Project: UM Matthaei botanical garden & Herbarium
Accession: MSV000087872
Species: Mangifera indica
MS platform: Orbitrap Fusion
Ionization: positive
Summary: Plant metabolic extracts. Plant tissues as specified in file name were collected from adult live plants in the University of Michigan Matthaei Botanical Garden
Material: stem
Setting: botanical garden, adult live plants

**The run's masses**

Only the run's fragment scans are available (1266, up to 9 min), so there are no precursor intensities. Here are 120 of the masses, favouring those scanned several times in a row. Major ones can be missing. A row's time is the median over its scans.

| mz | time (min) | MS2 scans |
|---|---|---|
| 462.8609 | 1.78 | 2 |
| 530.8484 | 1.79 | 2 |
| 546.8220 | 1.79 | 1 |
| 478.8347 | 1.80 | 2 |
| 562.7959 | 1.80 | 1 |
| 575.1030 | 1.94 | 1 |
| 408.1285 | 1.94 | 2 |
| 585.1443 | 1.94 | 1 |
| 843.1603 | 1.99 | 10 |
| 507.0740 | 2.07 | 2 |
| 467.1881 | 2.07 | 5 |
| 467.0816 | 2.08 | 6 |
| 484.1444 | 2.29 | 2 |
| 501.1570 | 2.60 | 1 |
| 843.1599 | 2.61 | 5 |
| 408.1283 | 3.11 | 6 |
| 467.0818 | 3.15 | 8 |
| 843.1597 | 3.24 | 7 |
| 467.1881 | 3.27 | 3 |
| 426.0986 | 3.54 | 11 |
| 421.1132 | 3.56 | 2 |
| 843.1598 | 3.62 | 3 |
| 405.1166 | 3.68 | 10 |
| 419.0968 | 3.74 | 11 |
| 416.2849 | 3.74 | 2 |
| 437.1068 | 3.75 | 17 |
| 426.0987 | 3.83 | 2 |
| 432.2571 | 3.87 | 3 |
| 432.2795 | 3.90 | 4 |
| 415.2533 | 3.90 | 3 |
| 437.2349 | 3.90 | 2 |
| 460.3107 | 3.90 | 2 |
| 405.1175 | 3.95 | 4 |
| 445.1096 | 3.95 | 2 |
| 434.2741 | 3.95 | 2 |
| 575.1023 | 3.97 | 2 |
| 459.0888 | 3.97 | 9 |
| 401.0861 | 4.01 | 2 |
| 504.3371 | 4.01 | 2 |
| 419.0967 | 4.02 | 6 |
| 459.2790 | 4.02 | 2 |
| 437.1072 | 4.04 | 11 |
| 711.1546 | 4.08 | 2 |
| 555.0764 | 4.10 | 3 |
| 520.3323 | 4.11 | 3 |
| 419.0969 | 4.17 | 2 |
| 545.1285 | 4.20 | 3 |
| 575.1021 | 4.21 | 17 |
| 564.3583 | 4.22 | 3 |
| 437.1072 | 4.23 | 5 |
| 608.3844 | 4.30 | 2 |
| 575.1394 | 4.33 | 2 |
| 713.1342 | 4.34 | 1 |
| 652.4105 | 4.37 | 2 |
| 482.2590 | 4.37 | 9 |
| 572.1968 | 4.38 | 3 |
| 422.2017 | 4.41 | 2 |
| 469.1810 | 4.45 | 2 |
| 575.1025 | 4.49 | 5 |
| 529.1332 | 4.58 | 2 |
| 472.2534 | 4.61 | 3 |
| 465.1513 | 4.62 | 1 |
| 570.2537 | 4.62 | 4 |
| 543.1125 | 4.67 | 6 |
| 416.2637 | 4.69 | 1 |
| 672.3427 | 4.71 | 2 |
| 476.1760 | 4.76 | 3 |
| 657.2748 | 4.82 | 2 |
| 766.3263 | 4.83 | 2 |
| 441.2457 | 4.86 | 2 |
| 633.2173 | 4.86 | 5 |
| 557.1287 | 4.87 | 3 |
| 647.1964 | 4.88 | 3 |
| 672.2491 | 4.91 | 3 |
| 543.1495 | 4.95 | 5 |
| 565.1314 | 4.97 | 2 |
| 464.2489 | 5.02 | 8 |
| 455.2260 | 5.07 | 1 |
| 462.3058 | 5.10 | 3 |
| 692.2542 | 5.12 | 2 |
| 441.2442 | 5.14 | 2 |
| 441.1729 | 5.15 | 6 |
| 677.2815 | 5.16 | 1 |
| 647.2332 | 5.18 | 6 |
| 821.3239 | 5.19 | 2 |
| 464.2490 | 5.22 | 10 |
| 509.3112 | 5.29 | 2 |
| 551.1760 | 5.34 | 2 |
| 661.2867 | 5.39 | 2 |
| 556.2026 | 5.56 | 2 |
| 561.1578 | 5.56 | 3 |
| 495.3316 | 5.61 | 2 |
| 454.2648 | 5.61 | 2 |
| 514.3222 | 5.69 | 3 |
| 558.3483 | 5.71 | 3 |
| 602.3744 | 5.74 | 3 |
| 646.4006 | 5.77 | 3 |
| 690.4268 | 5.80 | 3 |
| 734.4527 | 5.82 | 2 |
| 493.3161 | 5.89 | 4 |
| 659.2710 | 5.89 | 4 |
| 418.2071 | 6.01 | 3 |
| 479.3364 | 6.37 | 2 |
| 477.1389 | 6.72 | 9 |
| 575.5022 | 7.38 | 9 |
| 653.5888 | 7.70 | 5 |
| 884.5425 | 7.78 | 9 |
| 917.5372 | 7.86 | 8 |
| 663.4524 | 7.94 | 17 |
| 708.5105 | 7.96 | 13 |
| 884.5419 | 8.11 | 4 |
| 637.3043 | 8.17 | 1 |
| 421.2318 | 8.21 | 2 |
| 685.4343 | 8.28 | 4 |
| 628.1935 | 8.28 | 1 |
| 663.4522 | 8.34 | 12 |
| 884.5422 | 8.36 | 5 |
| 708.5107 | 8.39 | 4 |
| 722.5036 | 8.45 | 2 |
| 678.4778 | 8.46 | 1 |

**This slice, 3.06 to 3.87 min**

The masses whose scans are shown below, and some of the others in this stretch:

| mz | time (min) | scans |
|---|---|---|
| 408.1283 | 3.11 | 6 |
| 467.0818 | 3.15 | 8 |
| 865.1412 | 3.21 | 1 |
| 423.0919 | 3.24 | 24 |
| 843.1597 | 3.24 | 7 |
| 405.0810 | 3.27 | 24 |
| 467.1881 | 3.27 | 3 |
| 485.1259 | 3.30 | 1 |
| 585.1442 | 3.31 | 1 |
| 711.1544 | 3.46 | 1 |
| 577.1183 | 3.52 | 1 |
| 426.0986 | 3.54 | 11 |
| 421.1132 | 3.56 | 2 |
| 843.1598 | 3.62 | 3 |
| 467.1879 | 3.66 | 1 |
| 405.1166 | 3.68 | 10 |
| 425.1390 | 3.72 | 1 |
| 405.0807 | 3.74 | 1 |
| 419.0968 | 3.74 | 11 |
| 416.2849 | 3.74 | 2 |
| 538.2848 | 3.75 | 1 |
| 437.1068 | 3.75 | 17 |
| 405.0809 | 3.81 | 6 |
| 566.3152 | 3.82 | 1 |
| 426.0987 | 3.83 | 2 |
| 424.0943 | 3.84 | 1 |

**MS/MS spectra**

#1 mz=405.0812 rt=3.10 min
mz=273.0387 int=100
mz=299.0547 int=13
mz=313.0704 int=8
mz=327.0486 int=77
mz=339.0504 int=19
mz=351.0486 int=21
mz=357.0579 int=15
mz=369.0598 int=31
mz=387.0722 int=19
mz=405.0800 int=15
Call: Neutral formula C19H18O11 ([M+H-H2O]+); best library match Mangiferin, SMILES O=c1c2cc(O)c(O)cc2oc2cc(O)c(C3OC(CO)C(O)C(O)C3O)c(O)c12.
Peak assignments:
273.0387: C14H9O6+
299.0547: C16H11O6+
313.0704: C17H13O6+
339.0504: C18H11O7+
369.0598: C19H13O8+
387.0722: C19H15O9+
405.0800: precursor

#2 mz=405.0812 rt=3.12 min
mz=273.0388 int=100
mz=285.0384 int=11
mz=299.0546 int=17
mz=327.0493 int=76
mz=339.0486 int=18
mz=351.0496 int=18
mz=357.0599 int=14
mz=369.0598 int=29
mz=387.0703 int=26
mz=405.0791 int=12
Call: Mangiferin, C19H18O11, [M+H-H2O]+, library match (level 2). SMILES O=c1c2cc(O)c(O)cc2oc2cc(O)c(C3OC(CO)C(O)C(O)C3O)c(O)c12 Regioisomers cannot be ruled out by MS2.
Peak assignments:
273.0388: C14H9O6+
285.0384: C15H9O6+
299.0546: C16H11O6+
327.0493: C17H11O7+
351.0496: C19H11O7+
357.0599: C18H13O8+
369.0598: C19H13O8+
387.0703: C19H15O9+
405.0791: precursor

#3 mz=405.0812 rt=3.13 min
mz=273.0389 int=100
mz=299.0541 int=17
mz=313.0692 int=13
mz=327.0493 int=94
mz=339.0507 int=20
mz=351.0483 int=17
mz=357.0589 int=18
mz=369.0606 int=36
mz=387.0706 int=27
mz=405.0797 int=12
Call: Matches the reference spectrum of Mangiferin. Formula C19H18O11, ion [M+H-H2O]+, structure O=c1c2cc(O)c(O)cc2oc2cc(O)c(C3OC(CO)C(O)C(O)C3O)c(O)c12. No standard was run, so an isomer is possible. Compound class: Benzopyrans.
Peak assignments:
273.0389: C14H9O6+
299.0541: C16H11O6+
327.0493: C17H11O7+
339.0507: C18H11O7+
369.0606: C19H13O8+
387.0706: C19H15O9+
405.0797: precursor

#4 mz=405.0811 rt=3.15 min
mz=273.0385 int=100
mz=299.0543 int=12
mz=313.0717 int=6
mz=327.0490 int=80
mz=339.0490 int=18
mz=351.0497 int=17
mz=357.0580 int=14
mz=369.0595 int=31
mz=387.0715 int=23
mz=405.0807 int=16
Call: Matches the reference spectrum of Mangiferin. Formula C19H18O11, ion [M+H-H2O]+, structure O=c1c2cc(O)c(O)cc2oc2cc(O)c(C3OC(CO)C(O)C(O)C3O)c(O)c12. (Organoheterocyclic compounds > Benzopyrans).
Peak assignments:
273.0385: C14H9O6+
299.0543: C16H11O6+
313.0717: C17H13O6+
327.0490: C17H11O7+
339.0490: C18H11O7+
351.0497: C19H11O7+
369.0595: C19H13O8+
387.0715: C19H15O9+
405.0807: precursor

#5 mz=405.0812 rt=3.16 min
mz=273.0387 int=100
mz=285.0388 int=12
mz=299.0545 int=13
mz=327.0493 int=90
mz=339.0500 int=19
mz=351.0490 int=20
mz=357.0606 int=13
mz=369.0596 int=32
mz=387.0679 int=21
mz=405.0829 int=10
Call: C19H18O11, seen as [M+H-H2O]+. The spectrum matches Mangiferin, O=c1c2cc(O)c(O)cc2oc2cc(O)c(C3OC(CO)C(O)C(O)C3O)c(O)c12 (MSI level 2). Regioisomers cannot be ruled out by MS2.
Peak assignments:
273.0387: C14H9O6+
285.0388: C15H9O6+
299.0545: C16H11O6+
327.0493: C17H11O7+
339.0500: C18H11O7+
351.0490: C19H11O7+
357.0606: C18H13O8+
369.0596: C19H13O8+
405.0829: precursor

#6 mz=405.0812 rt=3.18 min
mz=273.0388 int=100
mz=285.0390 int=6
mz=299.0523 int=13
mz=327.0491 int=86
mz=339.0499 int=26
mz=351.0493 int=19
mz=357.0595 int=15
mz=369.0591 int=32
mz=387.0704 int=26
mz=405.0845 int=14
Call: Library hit: Mangiferin; C19H18O11; [M+H-H2O]+; C1(CO)OC(c2c(O)cc3oc4cc(O)c(O)cc4c(=O)c3c2O)C(O)C(O)C1O.
Peak assignments:
273.0388: C14H9O6+
285.0390: C15H9O6+
327.0491: C17H11O7+
339.0499: C18H11O7+
351.0493: C19H11O7+
357.0595: C18H13O8+
387.0704: C19H15O9+
405.0845: precursor

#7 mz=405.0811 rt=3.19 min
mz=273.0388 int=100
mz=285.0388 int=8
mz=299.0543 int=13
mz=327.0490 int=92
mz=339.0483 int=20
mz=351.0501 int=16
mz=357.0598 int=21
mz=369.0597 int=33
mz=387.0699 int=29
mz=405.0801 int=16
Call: Mangiferin, C19H18O11, [M+H-H2O]+, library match (level 2). SMILES O=c1c2cc(O)c(O)cc2oc2cc(O)c(C3OC(CO)C(O)C(O)C3O)c(O)c12.
Peak assignments:
273.0388: C14H9O6+
285.0388: C15H9O6+
299.0543: C16H11O6+
327.0490: C17H11O7+
351.0501: C19H11O7+
357.0598: C18H13O8+
369.0597: C19H13O8+
387.0699: C19H15O9+
405.0801: precursor

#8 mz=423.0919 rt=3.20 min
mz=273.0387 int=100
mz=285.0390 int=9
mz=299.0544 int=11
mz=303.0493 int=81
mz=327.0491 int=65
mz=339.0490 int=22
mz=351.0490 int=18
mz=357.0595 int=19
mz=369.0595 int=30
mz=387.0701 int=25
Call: Level 2: Mangiferin | C19H18O11 | [M+H]+ | O=c1c2cc(O)c(O)cc2oc2cc(O)c(C3OC(CO)C(O)C(O)C3O)c(O)c12 Regioisomers cannot be ruled out by MS2.
Peak assignments:
273.0387: C14H9O6+
285.0390: C15H9O6+
299.0544: C16H11O6+
303.0493: C15H11O7+
327.0491: C17H11O7+
339.0490: C18H11O7+
351.0490: C19H11O7+
357.0595: C18H13O8+
369.0595: C19H13O8+
387.0701: C19H15O9+

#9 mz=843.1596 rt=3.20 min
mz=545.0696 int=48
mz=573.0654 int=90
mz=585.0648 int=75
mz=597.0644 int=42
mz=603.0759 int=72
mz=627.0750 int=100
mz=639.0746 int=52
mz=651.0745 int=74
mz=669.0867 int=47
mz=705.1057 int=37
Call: Ion formula probably C38H35O22+.

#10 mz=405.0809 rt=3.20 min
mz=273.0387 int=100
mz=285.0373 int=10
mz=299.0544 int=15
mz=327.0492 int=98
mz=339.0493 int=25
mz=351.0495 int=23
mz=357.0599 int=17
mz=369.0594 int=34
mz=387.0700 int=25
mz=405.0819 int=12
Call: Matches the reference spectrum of Mangiferin. Formula C19H18O11, ion [M+H-H2O]+, structure O=c1c2cc(O)c(O)cc2oc2cc(O)c(C3OC(CO)C(O)C(O)C3O)c(O)c12. No standard was run, so an isomer is possible. Belongs to Benzopyrans.
Peak assignments:
273.0387: C14H9O6+
299.0544: C16H11O6+
327.0492: C17H11O7+
339.0493: C18H11O7+
351.0495: C19H11O7+
357.0599: C18H13O8+
369.0594: C19H13O8+
387.0700: C19H15O9+
405.0819: precursor

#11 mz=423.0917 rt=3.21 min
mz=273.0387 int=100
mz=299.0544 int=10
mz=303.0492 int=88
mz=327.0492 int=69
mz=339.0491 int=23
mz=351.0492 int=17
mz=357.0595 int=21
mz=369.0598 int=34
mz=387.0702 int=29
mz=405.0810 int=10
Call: Mangiferin, C19H18O11, [M+H]+, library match (level 2). SMILES O=c1c2cc(O)c(O)cc2oc2cc(O)c(C3OC(CO)C(O)C(O)C3O)c(O)c12 A positional isomer or stereoisomer could give the same spectrum.
Peak assignments:
273.0387: C14H9O6+
299.0544: C16H11O6+
303.0492: C15H11O7+
327.0492: C17H11O7+
339.0491: C18H11O7+
351.0492: C19H11O7+
357.0595: C18H13O8+
369.0598: C19H13O8+
387.0702: C19H15O9+
405.0810: C19H17O10+

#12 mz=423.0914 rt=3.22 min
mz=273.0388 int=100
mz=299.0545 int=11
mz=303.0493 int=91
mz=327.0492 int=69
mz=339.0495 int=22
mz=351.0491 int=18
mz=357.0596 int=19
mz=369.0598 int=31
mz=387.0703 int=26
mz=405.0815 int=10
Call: [M+H]+, C19H18O11, c1(O)cc2oc3cc(O)c(O)cc3c(=O)c2c(O)c1C1OC(CO)C(O)C(O)C1O, Mangiferin [level 2].
Peak assignments:
273.0388: C14H9O6+
299.0545: C16H11O6+
303.0493: C15H11O7+
327.0492: C17H11O7+
339.0495: C18H11O7+
351.0491: C19H11O7+
357.0596: C18H13O8+
369.0598: C19H13O8+
387.0703: C19H15O9+
405.0815: C19H17O10+

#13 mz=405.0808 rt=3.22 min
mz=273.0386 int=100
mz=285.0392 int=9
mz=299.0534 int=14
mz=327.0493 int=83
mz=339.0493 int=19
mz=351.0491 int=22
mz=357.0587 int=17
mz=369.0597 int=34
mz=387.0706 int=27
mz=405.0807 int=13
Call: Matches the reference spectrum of Mangiferin. Formula C19H18O11, ion [M+H-H2O]+, structure O=c1c2cc(O)c(O)cc2oc2cc(O)c(C3OC(CO)C(O)C(O)C3O)c(O)c12. Class: Benzopyrans.
Peak assignments:
273.0386: C14H9O6+
285.0392: C15H9O6+
327.0493: C17H11O7+
339.0493: C18H11O7+
351.0491: C19H11O7+
369.0597: C19H13O8+
387.0706: C19H15O9+
405.0807: precursor

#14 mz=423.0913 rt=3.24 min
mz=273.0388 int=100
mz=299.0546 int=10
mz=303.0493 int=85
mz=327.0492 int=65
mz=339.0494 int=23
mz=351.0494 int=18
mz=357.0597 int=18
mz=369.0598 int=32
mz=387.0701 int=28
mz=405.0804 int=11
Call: [M+H]+, C19H18O11, O=c1c2cc(O)c(O)cc2oc2cc(O)c(C3OC(CO)C(O)C(O)C3O)c(O)c12, Mangiferin [level 2]. Compound class: Organoheterocyclic compounds / Benzopyrans.
Peak assignments:
273.0388: C14H9O6+
299.0546: C16H11O6+
303.0493: C15H11O7+
327.0492: C17H11O7+
339.0494: C18H11O7+
351.0494: C19H11O7+
357.0597: C18H13O8+
369.0598: C19H13O8+
387.0701: C19H15O9+
405.0804: C19H17O10+

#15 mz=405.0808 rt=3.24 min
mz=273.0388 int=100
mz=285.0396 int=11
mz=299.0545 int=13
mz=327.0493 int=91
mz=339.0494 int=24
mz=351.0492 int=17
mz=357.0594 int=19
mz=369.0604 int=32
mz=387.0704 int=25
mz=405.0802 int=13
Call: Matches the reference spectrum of Mangiferin. Formula C19H18O11, ion [M+H-H2O]+, structure O=c1c2cc(O)c(O)cc2oc2cc(O)c(C3OC(CO)C(O)C(O)C3O)c(O)c12. (Organoheterocyclic compounds / Benzopyrans).
Peak assignments:
273.0388: C14H9O6+
285.0396: C15H9O6+
299.0545: C16H11O6+
327.0493: C17H11O7+
339.0494: C18H11O7+
351.0492: C19H11O7+
357.0594: C18H13O8+
369.0604: C19H13O8+
387.0704: C19H15O9+
405.0802: precursor

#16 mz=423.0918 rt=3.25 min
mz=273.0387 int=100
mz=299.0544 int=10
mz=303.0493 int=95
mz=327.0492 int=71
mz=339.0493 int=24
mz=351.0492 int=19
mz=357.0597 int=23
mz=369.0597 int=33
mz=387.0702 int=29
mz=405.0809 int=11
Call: [M+H]+ of Mangiferin (C19H18O11); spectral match. O=c1c2cc(O)c(O)cc2oc2cc(O)c(C3OC(CO)C(O)C(O)C3O)c(O)c12.
Peak assignments:
273.0387: C14H9O6+
299.0544: C16H11O6+
303.0493: C15H11O7+
327.0492: C17H11O7+
339.0493: C18H11O7+
351.0492: C19H11O7+
357.0597: C18H13O8+
369.0597: C19H13O8+
387.0702: C19H15O9+
405.0809: C19H17O10+

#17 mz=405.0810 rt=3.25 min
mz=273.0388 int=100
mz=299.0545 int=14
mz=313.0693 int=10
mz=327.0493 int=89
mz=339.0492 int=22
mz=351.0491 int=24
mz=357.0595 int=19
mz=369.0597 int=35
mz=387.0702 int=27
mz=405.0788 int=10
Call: Composition C19H17O10+; not identified further.
Peak assignments:
273.0388: C14H9O6+
299.0545: C16H11O6+
327.0493: C17H11O7+
339.0492: C18H11O7+
351.0491: C19H11O7+
357.0595: C18H13O8+
369.0597: C19H13O8+
387.0702: C19H15O9+
405.0788: precursor

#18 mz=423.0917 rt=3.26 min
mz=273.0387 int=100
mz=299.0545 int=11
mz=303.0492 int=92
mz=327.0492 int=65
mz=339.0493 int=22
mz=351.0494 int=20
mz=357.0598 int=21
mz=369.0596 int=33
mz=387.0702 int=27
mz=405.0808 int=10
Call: [M+H]+, C19H18O11, O=c1c2cc(O)c(O)cc2oc2cc(O)c(C3OC(CO)C(O)C(O)C3O)c(O)c12, Mangiferin [level 2] A positional isomer or stereoisomer could give the same spectrum.
Peak assignments:
273.0387: C14H9O6+
299.0545: C16H11O6+
303.0492: C15H11O7+
327.0492: C17H11O7+
339.0493: C18H11O7+
351.0494: C19H11O7+
357.0598: C18H13O8+
369.0596: C19H13O8+
387.0702: C19H15O9+
405.0808: C19H17O10+

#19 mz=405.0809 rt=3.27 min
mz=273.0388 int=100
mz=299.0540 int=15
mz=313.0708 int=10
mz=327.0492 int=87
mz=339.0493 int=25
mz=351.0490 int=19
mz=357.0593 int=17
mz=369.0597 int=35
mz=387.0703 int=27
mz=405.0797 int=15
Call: Composition C19H17O10+; not identified further. Likely class: Benzopyrans.
Peak assignments:
273.0388: C14H9O6+
299.0540: C16H11O6+
313.0708: C17H13O6+
327.0492: C17H11O7+
339.0493: C18H11O7+
351.0490: C19H11O7+
357.0593: C18H13O8+
369.0597: C19H13O8+
387.0703: C19H15O9+
405.0797: precursor

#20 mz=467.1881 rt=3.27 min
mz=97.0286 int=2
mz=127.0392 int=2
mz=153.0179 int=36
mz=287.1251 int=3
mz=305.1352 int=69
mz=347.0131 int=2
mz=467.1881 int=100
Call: Likely formula C21H32O10 ([M+Na]+, ion C21H32NaO10+).
Peak assignments:
153.0179: C7H5O4+
287.1251: C15H20NaO4+
305.1352: C15H22NaO5+
467.1881: precursor

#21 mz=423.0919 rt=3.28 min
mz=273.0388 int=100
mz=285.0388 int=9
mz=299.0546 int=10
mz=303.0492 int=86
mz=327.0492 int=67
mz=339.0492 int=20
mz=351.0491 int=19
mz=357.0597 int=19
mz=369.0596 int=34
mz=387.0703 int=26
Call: Putatively Mangiferin (C19H18O11, [M+H]+): O=c1c2cc(O)c(O)cc2oc2cc(O)c(C3OC(CO)C(O)C(O)C3O)c(O)c12.
Peak assignments:
273.0388: C14H9O6+
285.0388: C15H9O6+
299.0546: C16H11O6+
303.0492: C15H11O7+
327.0492: C17H11O7+
339.0492: C18H11O7+
351.0491: C19H11O7+
357.0597: C18H13O8+
369.0596: C19H13O8+
387.0703: C19H15O9+

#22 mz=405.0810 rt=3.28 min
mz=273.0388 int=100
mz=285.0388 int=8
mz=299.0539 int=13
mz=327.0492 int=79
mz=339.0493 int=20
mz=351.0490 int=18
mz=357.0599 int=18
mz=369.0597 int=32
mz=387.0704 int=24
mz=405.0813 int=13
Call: Composition C19H17O10+; not identified further. Likely class: Benzopyrans.
Peak assignments:
273.0388: C14H9O6+
285.0388: C15H9O6+
299.0539: C16H11O6+
327.0492: C17H11O7+
339.0493: C18H11O7+
351.0490: C19H11O7+
357.0599: C18H13O8+
369.0597: C19H13O8+
387.0704: C19H15O9+
405.0813: precursor

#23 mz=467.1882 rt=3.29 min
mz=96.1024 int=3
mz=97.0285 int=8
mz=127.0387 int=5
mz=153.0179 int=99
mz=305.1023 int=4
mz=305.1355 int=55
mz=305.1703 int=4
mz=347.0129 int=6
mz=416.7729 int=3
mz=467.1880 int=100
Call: Likely formula C21H32O10 ([M+Na]+, ion C21H32NaO10+).
Peak assignments:
97.0285: C5H5O2+
127.0387: C6H7O3+
153.0179: C7H5O4+
305.1355: C15H22NaO5+
467.1880: precursor

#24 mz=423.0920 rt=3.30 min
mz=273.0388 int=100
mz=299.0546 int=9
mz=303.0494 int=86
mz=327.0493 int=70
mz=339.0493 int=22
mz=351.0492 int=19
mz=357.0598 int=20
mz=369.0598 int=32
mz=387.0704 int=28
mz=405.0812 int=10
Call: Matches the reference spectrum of Mangiferin. Formula C19H18O11, ion [M+H]+, structure C(O)C1OC(c2c(O)cc3oc4cc(O)c(O)cc4c(=O)c3c2O)C(O)C(O)C1O.
Peak assignments:
273.0388: C14H9O6+
299.0546: C16H11O6+
303.0494: C15H11O7+
327.0493: C17H11O7+
339.0493: C18H11O7+
351.0492: C19H11O7+
357.0598: C18H13O8+
369.0598: C19H13O8+
387.0704: C19H15O9+
405.0812: C19H17O10+

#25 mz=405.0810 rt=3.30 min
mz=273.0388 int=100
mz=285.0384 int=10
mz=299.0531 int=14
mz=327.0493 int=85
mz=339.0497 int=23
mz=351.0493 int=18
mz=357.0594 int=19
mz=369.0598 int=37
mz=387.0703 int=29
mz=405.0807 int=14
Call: Composition C19H17O10+; not identified further. Likely class: Benzopyrans.
Peak assignments:
273.0388: C14H9O6+
285.0384: C15H9O6+
327.0493: C17H11O7+
339.0497: C18H11O7+
351.0493: C19H11O7+
357.0594: C18H13O8+
369.0598: C19H13O8+
387.0703: C19H15O9+
405.0807: precursor

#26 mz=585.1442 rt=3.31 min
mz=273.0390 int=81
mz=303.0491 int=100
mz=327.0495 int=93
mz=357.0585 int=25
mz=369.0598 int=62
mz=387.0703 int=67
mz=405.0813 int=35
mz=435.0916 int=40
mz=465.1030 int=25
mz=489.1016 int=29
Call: Likely formula C25H28O16 ([M+H]+, ion C25H29O16+).
Structure candidates for C25H28O16 [M+H]+, most likely first:
Neomangiferin, O=c1c2cc(OC3OC(CO)C(O)C(O)C3O)c(O)cc2oc2cc(O)c(C3OC(CO)C(O)C(O)C3O)c(O)c12 (14%)
O=c1c2cc(O)c(OC3OC(CO)C(O)C(O)C3O)cc2oc2cc(O)c(C3OC(CO)C(O)C(O)C3O)c(O)c12 (6%)
something else (80%)
Peak assignments:
273.0390: C14H9O6+
303.0491: C15H11O7+
327.0495: C17H11O7+
387.0703: C19H15O9+
405.0813: C19H17O10+
435.0916: C20H19O11+
465.1030: C21H21O12+
489.1016: C23H21O12+

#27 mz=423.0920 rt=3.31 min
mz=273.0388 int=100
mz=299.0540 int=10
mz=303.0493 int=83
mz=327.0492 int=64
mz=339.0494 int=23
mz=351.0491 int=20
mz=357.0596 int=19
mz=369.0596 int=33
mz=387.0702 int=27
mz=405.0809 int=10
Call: [M+H]+, C19H18O11, O=c1c2cc(O)c(O)cc2oc2cc(O)c(C3OC(CO)C(O)C(O)C3O)c(O)c12, Mangiferin [level 2] Regioisomers cannot be ruled out by MS2.
Peak assignments:
273.0388: C14H9O6+
299.0540: C16H11O6+
303.0493: C15H11O7+
327.0492: C17H11O7+
339.0494: C18H11O7+
351.0491: C19H11O7+
357.0596: C18H13O8+
369.0596: C19H13O8+
387.0702: C19H15O9+
405.0809: C19H17O10+

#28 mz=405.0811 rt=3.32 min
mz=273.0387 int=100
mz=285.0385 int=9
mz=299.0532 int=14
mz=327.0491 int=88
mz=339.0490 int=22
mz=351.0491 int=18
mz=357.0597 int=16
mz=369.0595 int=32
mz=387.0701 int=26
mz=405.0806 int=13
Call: Composition C19H17O10+; not identified further. Likely class: Benzopyrans.
Peak assignments:
273.0387: C14H9O6+
285.0385: C15H9O6+
327.0491: C17H11O7+
339.0490: C18H11O7+
351.0491: C19H11O7+
357.0597: C18H13O8+
369.0595: C19H13O8+
387.0701: C19H15O9+
405.0806: precursor

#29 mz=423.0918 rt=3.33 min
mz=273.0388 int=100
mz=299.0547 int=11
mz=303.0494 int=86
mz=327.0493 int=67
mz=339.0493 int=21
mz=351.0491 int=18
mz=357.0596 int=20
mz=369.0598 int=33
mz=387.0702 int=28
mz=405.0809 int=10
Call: [M+H]+ of Mangiferin (C19H18O11); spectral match. C1(O)C(CO)OC(c2c(O)cc3oc4cc(O)c(O)cc4c(=O)c3c2O)C(O)C1O.
Peak assignments:
273.0388: C14H9O6+
299.0547: C16H11O6+
303.0494: C15H11O7+
327.0493: C17H11O7+
339.0493: C18H11O7+
351.0491: C19H11O7+
357.0596: C18H13O8+
369.0598: C19H13O8+
387.0702: C19H15O9+
405.0809: C19H17O10+

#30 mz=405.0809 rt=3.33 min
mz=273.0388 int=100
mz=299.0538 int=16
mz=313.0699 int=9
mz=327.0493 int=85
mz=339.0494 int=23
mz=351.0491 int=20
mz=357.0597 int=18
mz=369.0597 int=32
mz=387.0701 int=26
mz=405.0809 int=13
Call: Composition C19H17O10+; not identified further. Likely class: Benzopyrans.
Peak assignments:
273.0388: C14H9O6+
313.0699: C17H13O6+
327.0493: C17H11O7+
339.0494: C18H11O7+
351.0491: C19H11O7+
357.0597: C18H13O8+
369.0597: C19H13O8+
387.0701: C19H15O9+
405.0809: precursor

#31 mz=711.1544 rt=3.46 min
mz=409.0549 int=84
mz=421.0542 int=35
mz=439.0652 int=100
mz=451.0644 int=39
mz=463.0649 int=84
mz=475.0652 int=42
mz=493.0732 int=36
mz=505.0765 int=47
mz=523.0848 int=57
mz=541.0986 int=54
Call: Likely formula C34H30O17 ([M+H]+, ion C34H31O17+).
Peak assignments:
409.0549: C21H13O9+
421.0542: C22H13O9+
439.0652: C22H15O10+
451.0644: C23H15O10+
463.0649: C24H15O10+
475.0652: C25H15O10+
505.0765: C26H17O11+
541.0986: C26H21O13+

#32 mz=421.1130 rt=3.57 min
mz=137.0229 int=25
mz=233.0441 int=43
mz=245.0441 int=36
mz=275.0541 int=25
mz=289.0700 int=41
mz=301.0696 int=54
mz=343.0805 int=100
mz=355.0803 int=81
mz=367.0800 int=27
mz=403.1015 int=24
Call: Composition C20H21O10+; not identified further. Likely class: Organooxygen compounds.
Peak assignments:
137.0229: C7H5O3+
233.0441: C12H9O5+
245.0441: C13H9O5+
275.0541: C14H11O6+
289.0700: C15H13O6+
301.0696: C16H13O6+
343.0805: C18H15O7+
355.0803: C19H15O7+
367.0800: C20H15O7+
403.1015: C20H19O9+

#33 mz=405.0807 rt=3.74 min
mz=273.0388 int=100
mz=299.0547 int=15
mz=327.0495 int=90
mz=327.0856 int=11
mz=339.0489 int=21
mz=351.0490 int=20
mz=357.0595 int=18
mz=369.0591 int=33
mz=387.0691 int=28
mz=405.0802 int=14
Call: Level 2: Mangiferin | C19H18O11 | [M+H-H2O]+ | O=c1c2cc(O)c(O)cc2oc2cc(O)c(C3OC(CO)C(O)C(O)C3O)c(O)c12 Isomers are not excluded. (Benzopyrans).
Peak assignments:
273.0388: C14H9O6+
299.0547: C16H11O6+
327.0495: C17H11O7+
339.0489: C18H11O7+
351.0490: C19H11O7+
357.0595: C18H13O8+
405.0802: precursor

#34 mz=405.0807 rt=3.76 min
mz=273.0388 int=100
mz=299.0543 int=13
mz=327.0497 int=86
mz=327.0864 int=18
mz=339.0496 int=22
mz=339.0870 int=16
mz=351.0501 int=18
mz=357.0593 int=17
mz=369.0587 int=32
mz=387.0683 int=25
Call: Likely Mangiferin, O=c1c2cc(O)c(O)cc2oc2cc(O)c(C3OC(CO)C(O)C(O)C3O)c(O)c12 or a close isomer (C19H18O11, [M+H-H2O]+). Likely class: Benzopyrans.
Structure candidates for C19H18O11 [M+H-H2O]+, most likely first:
Mangiferin, O=c1c2cc(O)c(O)cc2oc2cc(O)c(C3OC(CO)C(O)C(O)C3O)c(O)c12 (12%)
Isomangiferin, O=c1c2cc(O)c(O)cc2oc2c(C3OC(CO)C(O)C(O)C3O)c(O)cc(O)c12 (5%)
something else (83%)
Peak assignments:
273.0388: C14H9O6+
299.0543: C16H11O6+
327.0497: C17H11O7+
327.0864: C18H15O6+
339.0496: C18H11O7+
351.0501: C19H11O7+
357.0593: C18H13O8+

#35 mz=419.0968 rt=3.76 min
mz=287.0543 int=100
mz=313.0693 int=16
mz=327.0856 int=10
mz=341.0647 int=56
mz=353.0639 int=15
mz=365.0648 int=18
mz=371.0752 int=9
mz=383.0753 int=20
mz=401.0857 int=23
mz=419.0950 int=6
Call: [M+H-H2O]+ of C20H20O11; a weak lead is 7-O-Methylmangiferin, COc1cc2c(=O)c3c(O)c(C4OC(CO)C(O)C(O)C4O)c(O)cc3oc2cc1O or something close to it. Likely class: Benzopyrans.
Structure candidates for C20H20O11 [M+H-H2O]+, most likely first:
7-O-Methylmangiferin, COc1cc2c(=O)c3c(O)c(C4OC(CO)C(O)C(O)C4O)c(O)cc3oc2cc1O (35%)
Irisxanthone, COc1c(O)ccc2c(=O)c3c(O)c(C4OC(CO)C(O)C(O)C4O)c(O)cc3oc12 (12%)
Homomangiferin, COc1cc2oc3cc(O)c(O)cc3c(=O)c2c(O)c1C1OC(CO)C(O)C(O)C1O (4%)
something else (49%)
Peak assignments:
287.0543: C15H11O6+
327.0856: C18H15O6+
341.0647: C18H13O7+
365.0648: C20H13O7+
371.0752: C19H15O8+
383.0753: C20H15O8+
401.0857: C20H17O9+
419.0950: precursor

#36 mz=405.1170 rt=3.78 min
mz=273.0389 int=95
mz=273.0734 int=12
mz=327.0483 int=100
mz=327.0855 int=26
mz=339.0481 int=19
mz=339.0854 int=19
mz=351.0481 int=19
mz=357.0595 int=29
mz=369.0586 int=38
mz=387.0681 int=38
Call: Composition C20H21O9+; not identified further. This scan alone may not settle the call.

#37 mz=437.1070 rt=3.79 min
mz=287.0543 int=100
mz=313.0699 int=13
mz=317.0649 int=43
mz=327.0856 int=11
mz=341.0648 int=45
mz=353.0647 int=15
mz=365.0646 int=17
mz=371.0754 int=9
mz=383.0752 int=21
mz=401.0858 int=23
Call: Comes out with scan 35, and together they fit one molecule, C20H20O11, as [M+H-H2O]+ there and [M+H]+ here. The ion is then C20H21O11+.
Structure candidates for C20H20O11 [M+H]+, most likely first:
Irisxanthone, COc1c(O)ccc2c(=O)c3c(O)c(C4OC(CO)C(O)C(O)C4O)c(O)cc3oc12 (20%)
7-O-Methylmangiferin, COc1cc2c(=O)c3c(O)c(C4OC(CO)C(O)C(O)C4O)c(O)cc3oc2cc1O (9%)
Homomangiferin, COc1cc2oc3cc(O)c(O)cc3c(=O)c2c(O)c1C1OC(CO)C(O)C(O)C1O (4%)
something else (67%)
Peak assignments:
287.0543: C15H11O6+
313.0699: C17H13O6+
317.0649: C16H13O7+
327.0856: C18H15O6+
341.0648: C18H13O7+
353.0647: C19H13O7+
365.0646: C20H13O7+
371.0754: C19H15O8+
383.0752: C20H15O8+
401.0858: C20H17O9+

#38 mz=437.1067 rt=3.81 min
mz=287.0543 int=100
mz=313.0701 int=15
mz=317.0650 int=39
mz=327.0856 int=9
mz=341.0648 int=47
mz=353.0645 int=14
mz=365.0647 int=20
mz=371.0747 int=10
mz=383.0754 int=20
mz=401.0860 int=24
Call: Elutes with scan 35, and together they fit one molecule, C20H20O11, as [M+H-H2O]+ there and [M+H]+ here. So this ion is probably C20H21O11+.
Structure candidates for C20H20O11 [M+H]+, most likely first:
Irisxanthone, COc1c(O)ccc2c(=O)c3c(O)c(C4OC(CO)C(O)C(O)C4O)c(O)cc3oc12 (20%)
7-O-Methylmangiferin, COc1cc2c(=O)c3c(O)c(C4OC(CO)C(O)C(O)C4O)c(O)cc3oc2cc1O (9%)
Homomangiferin, COc1cc2oc3cc(O)c(O)cc3c(=O)c2c(O)c1C1OC(CO)C(O)C(O)C1O (4%)
something else (67%)
Peak assignments:
287.0543: C15H11O6+
313.0701: C17H13O6+
317.0650: C16H13O7+
327.0856: C18H15O6+
341.0648: C18H13O7+
353.0645: C19H13O7+
365.0647: C20H13O7+
383.0754: C20H15O8+
401.0860: C20H17O9+

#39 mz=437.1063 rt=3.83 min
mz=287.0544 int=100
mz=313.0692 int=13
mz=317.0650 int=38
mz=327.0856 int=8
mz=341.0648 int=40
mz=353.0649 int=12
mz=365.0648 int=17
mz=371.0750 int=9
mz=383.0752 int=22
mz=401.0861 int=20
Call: Comes out with scan 35, and the two masses fit one molecule, C20H20O11, as [M+H-H2O]+ there and [M+H]+ here. So this ion is probably C20H21O11+.
Structure candidates for C20H20O11 [M+H]+, most likely first:
Irisxanthone, COc1c(O)ccc2c(=O)c3c(O)c(C4OC(CO)C(O)C(O)C4O)c(O)cc3oc12 (20%)
7-O-Methylmangiferin, COc1cc2c(=O)c3c(O)c(C4OC(CO)C(O)C(O)C4O)c(O)cc3oc2cc1O (9%)
Homomangiferin, COc1cc2oc3cc(O)c(O)cc3c(=O)c2c(O)c1C1OC(CO)C(O)C(O)C1O (4%)
something else (67%)
Peak assignments:
287.0544: C15H11O6+
317.0650: C16H13O7+
327.0856: C18H15O6+
341.0648: C18H13O7+
353.0649: C19H13O7+
365.0648: C20H13O7+
371.0750: C19H15O8+
383.0752: C20H15O8+
401.0861: C20H17O9+

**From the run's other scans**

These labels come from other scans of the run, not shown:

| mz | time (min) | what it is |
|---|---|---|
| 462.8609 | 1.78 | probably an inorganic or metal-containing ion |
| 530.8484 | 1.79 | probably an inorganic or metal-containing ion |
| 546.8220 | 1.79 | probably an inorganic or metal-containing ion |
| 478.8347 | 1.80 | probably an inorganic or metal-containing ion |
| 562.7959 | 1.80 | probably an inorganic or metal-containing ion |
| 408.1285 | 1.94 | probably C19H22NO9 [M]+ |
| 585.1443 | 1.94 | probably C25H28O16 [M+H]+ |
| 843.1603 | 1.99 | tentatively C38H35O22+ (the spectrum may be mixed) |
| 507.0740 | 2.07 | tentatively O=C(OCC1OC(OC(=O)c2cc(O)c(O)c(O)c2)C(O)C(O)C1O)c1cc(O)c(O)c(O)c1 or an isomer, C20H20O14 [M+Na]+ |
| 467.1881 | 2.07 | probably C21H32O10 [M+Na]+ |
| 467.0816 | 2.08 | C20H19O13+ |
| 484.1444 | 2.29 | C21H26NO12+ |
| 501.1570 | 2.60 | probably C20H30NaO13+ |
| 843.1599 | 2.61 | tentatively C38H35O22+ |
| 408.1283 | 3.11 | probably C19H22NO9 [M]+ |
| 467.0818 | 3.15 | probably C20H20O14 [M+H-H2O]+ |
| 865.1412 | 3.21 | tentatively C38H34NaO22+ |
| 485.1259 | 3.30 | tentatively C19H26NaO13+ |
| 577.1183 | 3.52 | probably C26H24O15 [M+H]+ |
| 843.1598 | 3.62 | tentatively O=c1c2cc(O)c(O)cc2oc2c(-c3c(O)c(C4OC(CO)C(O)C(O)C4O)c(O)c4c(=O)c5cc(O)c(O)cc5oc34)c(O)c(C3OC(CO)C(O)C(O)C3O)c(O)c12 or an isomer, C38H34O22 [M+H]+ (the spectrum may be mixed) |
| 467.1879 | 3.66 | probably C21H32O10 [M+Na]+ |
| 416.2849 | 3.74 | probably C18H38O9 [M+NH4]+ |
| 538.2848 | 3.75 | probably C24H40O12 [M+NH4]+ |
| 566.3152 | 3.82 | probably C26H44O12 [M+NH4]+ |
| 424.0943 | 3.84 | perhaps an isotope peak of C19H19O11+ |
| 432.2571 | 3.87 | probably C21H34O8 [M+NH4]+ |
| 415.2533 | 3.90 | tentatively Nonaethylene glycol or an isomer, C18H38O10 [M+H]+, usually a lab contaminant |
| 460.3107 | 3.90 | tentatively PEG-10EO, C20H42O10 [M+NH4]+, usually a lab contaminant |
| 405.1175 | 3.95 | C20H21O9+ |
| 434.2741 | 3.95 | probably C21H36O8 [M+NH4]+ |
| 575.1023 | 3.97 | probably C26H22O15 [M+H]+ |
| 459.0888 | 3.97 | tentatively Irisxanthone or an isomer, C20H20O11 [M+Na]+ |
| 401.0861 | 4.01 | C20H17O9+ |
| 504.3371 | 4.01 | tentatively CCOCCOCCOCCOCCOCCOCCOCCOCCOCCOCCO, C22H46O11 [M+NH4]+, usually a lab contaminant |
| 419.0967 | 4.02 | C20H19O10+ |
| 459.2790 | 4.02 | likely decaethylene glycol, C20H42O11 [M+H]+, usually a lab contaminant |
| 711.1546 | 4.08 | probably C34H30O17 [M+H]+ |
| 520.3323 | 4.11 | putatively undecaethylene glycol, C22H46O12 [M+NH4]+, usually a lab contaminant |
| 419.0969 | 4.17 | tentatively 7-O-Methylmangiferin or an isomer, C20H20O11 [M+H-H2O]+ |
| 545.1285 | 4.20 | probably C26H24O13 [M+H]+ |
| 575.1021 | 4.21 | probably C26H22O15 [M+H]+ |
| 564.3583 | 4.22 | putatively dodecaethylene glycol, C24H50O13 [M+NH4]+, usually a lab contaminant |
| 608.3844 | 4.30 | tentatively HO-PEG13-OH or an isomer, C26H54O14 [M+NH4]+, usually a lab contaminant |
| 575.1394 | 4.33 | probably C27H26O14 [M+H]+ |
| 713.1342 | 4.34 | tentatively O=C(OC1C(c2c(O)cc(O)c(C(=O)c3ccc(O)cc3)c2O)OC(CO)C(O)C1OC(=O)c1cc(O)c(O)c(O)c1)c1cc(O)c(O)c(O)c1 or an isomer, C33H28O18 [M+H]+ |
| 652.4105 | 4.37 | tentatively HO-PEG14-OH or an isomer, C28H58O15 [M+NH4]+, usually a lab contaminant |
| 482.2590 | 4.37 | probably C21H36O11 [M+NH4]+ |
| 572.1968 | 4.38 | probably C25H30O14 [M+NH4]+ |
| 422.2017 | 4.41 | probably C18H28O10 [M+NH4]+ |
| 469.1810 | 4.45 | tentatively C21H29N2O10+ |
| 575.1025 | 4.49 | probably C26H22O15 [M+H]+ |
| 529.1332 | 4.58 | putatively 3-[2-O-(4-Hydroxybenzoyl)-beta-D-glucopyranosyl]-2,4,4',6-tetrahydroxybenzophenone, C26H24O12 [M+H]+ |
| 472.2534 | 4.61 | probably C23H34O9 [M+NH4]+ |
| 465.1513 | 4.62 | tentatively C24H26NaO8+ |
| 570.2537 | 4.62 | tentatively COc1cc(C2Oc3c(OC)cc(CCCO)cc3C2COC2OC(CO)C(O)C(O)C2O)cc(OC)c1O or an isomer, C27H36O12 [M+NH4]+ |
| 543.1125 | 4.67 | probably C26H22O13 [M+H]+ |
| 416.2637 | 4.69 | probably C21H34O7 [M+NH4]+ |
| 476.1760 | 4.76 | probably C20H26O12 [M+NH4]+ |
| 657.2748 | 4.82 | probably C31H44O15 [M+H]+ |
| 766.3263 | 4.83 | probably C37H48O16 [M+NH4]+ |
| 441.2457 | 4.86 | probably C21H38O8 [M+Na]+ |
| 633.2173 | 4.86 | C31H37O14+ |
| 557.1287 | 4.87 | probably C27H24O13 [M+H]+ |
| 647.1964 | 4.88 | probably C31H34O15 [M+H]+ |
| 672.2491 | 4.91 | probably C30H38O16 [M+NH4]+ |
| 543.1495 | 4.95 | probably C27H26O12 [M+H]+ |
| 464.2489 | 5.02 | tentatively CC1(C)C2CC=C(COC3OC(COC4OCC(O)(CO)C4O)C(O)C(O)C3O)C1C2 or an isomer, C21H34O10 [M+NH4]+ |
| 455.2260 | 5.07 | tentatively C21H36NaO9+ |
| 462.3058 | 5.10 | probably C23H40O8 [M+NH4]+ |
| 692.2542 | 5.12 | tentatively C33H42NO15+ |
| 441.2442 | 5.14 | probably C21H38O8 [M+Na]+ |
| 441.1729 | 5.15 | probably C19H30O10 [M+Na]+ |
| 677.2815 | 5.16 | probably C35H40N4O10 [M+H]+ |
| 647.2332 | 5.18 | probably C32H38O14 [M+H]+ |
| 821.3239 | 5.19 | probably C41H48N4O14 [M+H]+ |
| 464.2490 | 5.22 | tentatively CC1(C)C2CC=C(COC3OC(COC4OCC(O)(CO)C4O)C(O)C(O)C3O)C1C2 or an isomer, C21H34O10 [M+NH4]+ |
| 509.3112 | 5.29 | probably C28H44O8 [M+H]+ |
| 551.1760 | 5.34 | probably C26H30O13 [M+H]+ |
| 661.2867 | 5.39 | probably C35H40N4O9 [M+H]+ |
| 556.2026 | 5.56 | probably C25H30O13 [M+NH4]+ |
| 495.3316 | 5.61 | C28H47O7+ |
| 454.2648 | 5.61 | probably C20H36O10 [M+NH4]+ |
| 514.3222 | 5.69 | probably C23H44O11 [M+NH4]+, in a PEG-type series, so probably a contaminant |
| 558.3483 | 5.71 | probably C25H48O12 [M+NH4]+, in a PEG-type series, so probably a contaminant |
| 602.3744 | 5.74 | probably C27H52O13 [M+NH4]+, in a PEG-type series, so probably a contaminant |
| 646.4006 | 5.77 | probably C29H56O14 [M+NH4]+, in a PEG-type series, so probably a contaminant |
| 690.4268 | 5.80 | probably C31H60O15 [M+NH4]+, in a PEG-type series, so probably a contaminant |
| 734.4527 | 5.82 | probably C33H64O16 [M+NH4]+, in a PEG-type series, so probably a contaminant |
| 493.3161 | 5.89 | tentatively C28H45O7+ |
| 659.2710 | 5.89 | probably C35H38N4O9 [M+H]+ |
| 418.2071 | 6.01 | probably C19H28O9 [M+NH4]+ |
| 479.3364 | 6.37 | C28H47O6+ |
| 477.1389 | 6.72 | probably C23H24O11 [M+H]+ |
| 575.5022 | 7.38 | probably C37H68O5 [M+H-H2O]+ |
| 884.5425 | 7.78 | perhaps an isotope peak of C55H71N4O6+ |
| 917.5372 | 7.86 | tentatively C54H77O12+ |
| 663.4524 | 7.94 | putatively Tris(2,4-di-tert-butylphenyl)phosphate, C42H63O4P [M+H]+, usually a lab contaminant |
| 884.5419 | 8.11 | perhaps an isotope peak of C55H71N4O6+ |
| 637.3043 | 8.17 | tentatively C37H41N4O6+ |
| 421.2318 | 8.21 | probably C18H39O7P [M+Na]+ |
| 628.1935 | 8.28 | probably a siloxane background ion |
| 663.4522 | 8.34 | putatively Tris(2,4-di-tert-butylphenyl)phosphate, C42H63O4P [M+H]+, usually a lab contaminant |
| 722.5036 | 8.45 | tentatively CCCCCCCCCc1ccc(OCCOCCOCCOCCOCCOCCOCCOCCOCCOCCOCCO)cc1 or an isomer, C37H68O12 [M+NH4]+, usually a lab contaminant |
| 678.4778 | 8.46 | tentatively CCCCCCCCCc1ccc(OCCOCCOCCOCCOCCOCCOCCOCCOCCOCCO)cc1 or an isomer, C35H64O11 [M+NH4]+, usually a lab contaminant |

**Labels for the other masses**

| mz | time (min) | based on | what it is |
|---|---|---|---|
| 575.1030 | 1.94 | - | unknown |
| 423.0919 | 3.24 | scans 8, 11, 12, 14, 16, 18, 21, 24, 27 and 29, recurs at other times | putatively Mangiferin, C19H18O11 [M+H]+ (perhaps background, or a peak's tail) |
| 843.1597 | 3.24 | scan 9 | tentatively C38H35O22+ |
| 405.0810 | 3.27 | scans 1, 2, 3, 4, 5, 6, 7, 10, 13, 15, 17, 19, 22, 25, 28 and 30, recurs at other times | putatively Mangiferin, C19H18O11 [M+H-H2O]+ (perhaps background, or a peak's tail) |
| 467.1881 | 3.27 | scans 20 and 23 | probably C21H32O10 [M+Na]+ |
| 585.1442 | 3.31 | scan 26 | probably C25H28O16 [M+H]+ |
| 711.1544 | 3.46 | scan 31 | probably C34H30O17 [M+H]+ |
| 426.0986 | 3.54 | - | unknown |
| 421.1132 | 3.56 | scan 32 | C20H21O10+ |
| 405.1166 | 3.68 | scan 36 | probably C20H21O9+ |
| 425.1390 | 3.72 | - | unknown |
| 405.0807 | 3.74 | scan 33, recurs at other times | putatively Mangiferin, C19H18O11 [M+H-H2O]+ (perhaps background, or a peak's tail) |
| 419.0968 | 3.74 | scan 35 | tentatively 7-O-Methylmangiferin or an isomer, C20H20O11 [M+H-H2O]+ |
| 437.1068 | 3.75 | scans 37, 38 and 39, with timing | probably [M+H]+ of the molecule that gives 419.0968 (tentatively 7-O-Methylmangiferin or an isomer) |
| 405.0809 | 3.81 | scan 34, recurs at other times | likely Mangiferin or an isomer, C19H18O11 [M+H-H2O]+ (perhaps background, or a peak's tail) |
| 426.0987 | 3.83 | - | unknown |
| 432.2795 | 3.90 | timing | probably [M+NH4]+ of the molecule that gives 415.2533 (tentatively Nonaethylene glycol or an isomer), usually a lab contaminant |
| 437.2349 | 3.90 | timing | probably [M+Na]+ of the molecule that gives 415.2533 (tentatively Nonaethylene glycol or an isomer), usually a lab contaminant |
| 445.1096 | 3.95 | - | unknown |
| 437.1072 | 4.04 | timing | probably [M+H]+ of the molecule that gives 459.0888 (tentatively Irisxanthone or an isomer) |
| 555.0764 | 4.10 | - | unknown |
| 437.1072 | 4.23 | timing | probably [M+H]+ of the molecule that gives 419.0969 (tentatively 7-O-Methylmangiferin or an isomer) |
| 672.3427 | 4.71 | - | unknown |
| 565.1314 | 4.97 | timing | probably [M+Na]+ of the molecule that gives 543.1495 (C27H26O12) |
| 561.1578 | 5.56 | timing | probably [M+Na]+ of the molecule that gives 556.2026 (C25H30O13) |
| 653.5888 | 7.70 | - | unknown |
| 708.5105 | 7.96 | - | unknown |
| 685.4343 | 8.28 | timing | probably [M+Na]+ of the molecule that gives 663.4522 (putatively Tris(2,4-di-tert-butylphenyl)phosphate), usually a lab contaminant |
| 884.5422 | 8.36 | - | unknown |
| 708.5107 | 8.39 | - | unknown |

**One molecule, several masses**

- At 3.74 min, 2 masses probably come from one molecule, tentatively 7-O-Methylmangiferin or an isomer (C20H20O11): 419.0968 [M+H-H2O]+ and 437.1068 [M+H]+.
- At 3.90 min, 3 masses probably come from one molecule, tentatively Nonaethylene glycol or an isomer (C18H38O10), usually a lab contaminant: 415.2533 [M+H]+, 437.2349 [M+Na]+ and 432.2795 [M+NH4]+.
- At 3.97 min, 2 masses probably come from one molecule, tentatively Irisxanthone or an isomer (C20H20O11): 459.0888 [M+Na]+ and 437.1072 [M+H]+.
- At 4.17 min, 2 masses probably come from one molecule, tentatively 7-O-Methylmangiferin or an isomer (C20H20O11): 419.0969 [M+H-H2O]+ and 437.1072 [M+H]+.
- At 4.95 min, 2 masses probably come from one molecule, C27H26O12: 543.1495 [M+H]+ and 565.1314 [M+Na]+.
- At 5.56 min, 2 masses probably come from one molecule, C25H30O13: 556.2026 [M+NH4]+ and 561.1578 [M+Na]+.
- At 8.34 min, 2 masses probably come from one molecule, putatively Tris(2,4-di-tert-butylphenyl)phosphate (C42H63O4P), usually a lab contaminant: 663.4522 [M+H]+ and 685.4343 [M+Na]+.